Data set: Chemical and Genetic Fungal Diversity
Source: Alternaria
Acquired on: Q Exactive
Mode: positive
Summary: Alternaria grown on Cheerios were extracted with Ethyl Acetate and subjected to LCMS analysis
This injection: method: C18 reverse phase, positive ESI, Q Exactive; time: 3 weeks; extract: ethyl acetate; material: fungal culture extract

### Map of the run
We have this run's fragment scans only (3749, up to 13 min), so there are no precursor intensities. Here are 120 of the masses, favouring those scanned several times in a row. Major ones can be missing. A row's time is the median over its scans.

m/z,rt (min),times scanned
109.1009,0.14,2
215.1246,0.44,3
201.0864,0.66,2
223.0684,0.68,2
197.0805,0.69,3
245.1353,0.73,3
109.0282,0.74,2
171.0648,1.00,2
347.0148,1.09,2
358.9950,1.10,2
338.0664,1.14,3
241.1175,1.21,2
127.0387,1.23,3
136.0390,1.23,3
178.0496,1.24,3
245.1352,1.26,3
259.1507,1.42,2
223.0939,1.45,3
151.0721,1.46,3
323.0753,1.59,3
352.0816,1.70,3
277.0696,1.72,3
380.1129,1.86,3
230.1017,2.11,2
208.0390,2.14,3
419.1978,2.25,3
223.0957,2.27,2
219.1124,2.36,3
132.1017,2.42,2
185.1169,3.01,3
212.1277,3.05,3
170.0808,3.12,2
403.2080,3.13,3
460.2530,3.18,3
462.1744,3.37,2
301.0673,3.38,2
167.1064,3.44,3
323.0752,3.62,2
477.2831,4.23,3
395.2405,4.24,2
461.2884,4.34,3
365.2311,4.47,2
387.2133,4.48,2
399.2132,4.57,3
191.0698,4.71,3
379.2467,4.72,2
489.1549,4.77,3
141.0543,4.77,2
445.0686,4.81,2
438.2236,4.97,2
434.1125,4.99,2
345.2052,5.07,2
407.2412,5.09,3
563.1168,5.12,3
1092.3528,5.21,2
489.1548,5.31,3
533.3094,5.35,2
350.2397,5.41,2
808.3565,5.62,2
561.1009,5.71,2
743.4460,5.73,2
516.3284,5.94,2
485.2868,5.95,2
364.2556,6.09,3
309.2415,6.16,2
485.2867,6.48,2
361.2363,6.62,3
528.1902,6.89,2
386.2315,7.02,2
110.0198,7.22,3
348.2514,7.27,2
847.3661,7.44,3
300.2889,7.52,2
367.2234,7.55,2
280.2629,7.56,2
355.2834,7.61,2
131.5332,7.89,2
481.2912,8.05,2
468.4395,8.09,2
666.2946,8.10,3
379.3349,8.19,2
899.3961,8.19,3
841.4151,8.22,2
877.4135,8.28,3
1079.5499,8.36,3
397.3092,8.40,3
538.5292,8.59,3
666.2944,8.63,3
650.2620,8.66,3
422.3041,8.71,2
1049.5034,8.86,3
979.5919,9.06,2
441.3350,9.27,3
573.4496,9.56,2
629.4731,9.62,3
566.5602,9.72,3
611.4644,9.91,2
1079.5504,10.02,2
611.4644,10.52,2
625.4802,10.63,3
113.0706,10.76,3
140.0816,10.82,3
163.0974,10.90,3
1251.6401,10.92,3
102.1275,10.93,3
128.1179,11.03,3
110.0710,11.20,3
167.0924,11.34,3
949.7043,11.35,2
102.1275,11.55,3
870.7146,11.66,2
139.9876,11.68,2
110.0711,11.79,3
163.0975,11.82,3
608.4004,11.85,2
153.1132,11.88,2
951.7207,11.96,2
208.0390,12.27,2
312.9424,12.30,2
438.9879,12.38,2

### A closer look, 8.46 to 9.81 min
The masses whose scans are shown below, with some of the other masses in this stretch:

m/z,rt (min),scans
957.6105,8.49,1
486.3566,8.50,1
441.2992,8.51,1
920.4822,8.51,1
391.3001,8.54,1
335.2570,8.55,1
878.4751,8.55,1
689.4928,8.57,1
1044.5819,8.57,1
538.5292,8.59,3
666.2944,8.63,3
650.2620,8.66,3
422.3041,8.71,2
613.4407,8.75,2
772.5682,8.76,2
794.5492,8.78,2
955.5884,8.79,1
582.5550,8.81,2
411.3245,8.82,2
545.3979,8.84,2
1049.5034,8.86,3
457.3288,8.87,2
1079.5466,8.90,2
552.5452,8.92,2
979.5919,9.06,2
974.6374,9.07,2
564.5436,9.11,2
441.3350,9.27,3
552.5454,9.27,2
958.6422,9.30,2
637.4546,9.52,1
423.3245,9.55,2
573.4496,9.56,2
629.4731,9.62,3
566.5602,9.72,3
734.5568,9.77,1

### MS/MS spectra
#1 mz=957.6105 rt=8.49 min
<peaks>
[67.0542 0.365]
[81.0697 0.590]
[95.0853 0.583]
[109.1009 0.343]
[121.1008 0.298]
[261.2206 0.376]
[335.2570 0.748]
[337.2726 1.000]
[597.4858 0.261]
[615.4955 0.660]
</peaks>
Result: By mass alone: 109.1009 C8H13+, 95.0853 C7H11+, 81.0697 C6H9+, 67.0542 C5H7+. No confident formula. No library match.

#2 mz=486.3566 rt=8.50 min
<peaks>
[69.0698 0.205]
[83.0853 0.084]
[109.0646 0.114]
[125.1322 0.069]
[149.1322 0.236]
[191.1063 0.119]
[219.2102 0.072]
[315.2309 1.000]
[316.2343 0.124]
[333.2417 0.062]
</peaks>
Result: Best ion formula, uncertain: C30H48NO4+. This ion alone may not settle the call. (p = 0.73).
Peak formulas, by exact mass: 333.2417 C21H33O3+; 315.2309 C21H31O2+; 219.2102 C16H27+; 191.1063 C12H15O2+; 149.1322 C11H17+; 125.1322 C9H17+; 109.0646 C7H9O+; 83.0853 C6H11+; 69.0698 C5H9+

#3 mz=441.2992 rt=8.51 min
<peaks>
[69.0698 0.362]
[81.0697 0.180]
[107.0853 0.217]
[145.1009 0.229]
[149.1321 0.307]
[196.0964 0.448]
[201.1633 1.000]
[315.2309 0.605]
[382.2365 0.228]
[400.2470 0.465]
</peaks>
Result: C28H41O4+; most likely C28H40O4 as [M+H]+. No structure assigned. (p = 0.81).
Peak formulas, by exact mass: 315.2309 C21H31O2+; 201.1633 C15H21+; 149.1321 C11H17+; 145.1009 C11H13+; 107.0853 C8H11+; 81.0697 C6H9+; 69.0698 C5H9+

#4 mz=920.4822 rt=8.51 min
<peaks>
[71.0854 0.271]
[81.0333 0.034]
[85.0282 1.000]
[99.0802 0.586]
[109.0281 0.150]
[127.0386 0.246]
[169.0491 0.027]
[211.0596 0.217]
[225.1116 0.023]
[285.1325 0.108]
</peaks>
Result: C44H74NO19+; most likely C44H70O19 as [M+NH4]+. No structure assigned. (p = 0.87).
Peak formulas, by exact mass: 285.1325 C14H21O6+; 211.0596 C10H11O5+; 127.0386 C6H7O3+; 109.0281 C6H5O2+; 99.0802 C6H11O+; 85.0282 C4H5O2+; 71.0854 C5H11+

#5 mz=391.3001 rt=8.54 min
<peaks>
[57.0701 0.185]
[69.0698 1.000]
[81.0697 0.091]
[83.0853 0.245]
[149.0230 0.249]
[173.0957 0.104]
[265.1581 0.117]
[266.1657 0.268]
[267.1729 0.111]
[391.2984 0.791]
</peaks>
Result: By mass alone: 83.0853 C6H11+, 81.0697 C6H9+, 69.0698 C5H9+, 57.0701 C4H9+. No confident formula. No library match.

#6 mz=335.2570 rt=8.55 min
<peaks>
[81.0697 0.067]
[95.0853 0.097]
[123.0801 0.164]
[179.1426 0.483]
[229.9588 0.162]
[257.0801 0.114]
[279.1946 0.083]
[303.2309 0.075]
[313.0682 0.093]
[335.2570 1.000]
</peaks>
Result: Best ion formula, uncertain: C21H35O3+. This ion alone may not settle the call. (p = 0.81).
Peak formulas, by exact mass: 335.2570 C21H35O3+ precursor; 303.2309 C20H31O2+ (CH4O lost); 279.1946 C17H27O3+ (C4H8 lost); 179.1426 C12H19O+; 123.0801 C8H11O+; 95.0853 C7H11+; 81.0697 C6H9+

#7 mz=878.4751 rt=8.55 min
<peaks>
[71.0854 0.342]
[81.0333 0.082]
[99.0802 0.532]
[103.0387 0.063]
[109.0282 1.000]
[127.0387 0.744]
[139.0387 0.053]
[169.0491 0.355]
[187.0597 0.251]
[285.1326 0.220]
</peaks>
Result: C42H72NO18+; most likely C42H68O18 as [M+NH4]+. No structure assigned. This scan alone may not settle the call. (p = 0.70).
Peak formulas, by exact mass: 285.1326 C14H21O6+; 187.0597 C8H11O5+; 169.0491 C8H9O4+; 139.0387 C7H7O3+; 127.0387 C6H7O3+; 109.0282 C6H5O2+; 103.0387 C4H7O3+; 99.0802 C6H11O+; 81.0333 C5H5O+; 71.0854 C5H11+

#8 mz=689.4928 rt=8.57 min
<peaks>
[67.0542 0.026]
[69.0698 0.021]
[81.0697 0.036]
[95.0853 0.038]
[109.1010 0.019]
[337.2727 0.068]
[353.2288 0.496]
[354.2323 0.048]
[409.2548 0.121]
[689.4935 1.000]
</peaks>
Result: Best ion formula, uncertain: C39H70NaO8+. This ion alone may not settle the call. (p = 0.60).
Peak formulas, by exact mass: 689.4935 C39H70NaO8+ precursor; 409.2548 C21H38NaO6+; 353.2288 C18H34NaO5+; 337.2727 C21H37O3+; 95.0853 C7H11+; 81.0697 C6H9+; 69.0698 C5H9+; 67.0542 C5H7+

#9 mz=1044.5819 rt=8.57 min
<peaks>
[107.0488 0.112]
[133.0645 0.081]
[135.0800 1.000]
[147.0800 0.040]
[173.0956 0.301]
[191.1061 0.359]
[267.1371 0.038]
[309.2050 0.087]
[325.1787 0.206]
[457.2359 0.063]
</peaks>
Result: C63H82NO12+; most likely C63H78O12 as [M+NH4]+. No structure assigned. (p = 0.77).
Peak formulas, by exact mass: 457.2359 C30H33O4+; 325.1787 C21H25O3+; 309.2050 C18H29O4+; 191.1061 C12H15O2+; 173.0956 C12H13O+; 135.0800 C9H11O+; 133.0645 C9H9O+; 107.0488 C7H7O+

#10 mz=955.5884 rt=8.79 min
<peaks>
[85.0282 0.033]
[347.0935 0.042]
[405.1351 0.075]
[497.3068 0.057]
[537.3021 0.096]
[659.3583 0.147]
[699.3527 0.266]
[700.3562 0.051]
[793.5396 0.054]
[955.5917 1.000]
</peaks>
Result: By mass alone: 85.0282 C4H5O2+. No confident formula. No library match.

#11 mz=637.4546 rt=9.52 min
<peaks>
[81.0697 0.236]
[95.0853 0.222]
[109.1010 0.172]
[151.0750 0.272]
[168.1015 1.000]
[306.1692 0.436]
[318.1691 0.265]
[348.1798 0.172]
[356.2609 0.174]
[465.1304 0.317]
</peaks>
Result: By mass alone: 151.0750 C9H11O2+, 109.1010 C8H13+, 95.0853 C7H11+, 81.0697 C6H9+. No confident formula. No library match.

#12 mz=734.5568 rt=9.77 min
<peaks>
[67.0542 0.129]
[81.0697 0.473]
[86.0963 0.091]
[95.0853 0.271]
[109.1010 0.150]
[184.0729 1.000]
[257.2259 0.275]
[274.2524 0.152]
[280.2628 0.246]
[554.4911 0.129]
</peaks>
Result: By mass alone: 109.1010 C8H13+, 95.0853 C7H11+, 86.0963 C5H12N+, 81.0697 C6H9+, 67.0542 C5H7+. No confident formula. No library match.

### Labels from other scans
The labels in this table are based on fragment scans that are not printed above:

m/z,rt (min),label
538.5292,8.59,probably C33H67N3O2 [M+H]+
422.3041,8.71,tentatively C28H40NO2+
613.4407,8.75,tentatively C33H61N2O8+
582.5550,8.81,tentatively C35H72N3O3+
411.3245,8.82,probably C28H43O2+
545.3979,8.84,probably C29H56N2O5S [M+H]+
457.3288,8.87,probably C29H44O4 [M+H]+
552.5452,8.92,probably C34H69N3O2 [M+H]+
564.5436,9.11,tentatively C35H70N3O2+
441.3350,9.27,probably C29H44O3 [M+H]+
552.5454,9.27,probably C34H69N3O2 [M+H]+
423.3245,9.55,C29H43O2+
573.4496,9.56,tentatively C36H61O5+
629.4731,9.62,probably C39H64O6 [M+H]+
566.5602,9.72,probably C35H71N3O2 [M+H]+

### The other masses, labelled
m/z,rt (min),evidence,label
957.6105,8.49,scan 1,unassigned
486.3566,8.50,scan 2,tentatively C30H48NO4+
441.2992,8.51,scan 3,probably C28H40O4 [M+H]+
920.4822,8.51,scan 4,probably C44H70O19 [M+NH4]+
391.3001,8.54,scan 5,unassigned
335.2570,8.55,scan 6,tentatively C21H35O3+
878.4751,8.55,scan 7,probably C42H68O18 [M+NH4]+
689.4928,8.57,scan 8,tentatively C39H70NaO8+
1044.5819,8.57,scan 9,probably C63H78O12 [M+NH4]+
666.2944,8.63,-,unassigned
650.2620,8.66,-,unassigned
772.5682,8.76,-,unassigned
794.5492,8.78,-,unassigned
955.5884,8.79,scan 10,unassigned
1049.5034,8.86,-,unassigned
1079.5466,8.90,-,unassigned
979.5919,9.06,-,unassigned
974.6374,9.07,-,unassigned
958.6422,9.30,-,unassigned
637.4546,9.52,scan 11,unassigned
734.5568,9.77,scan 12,unassigned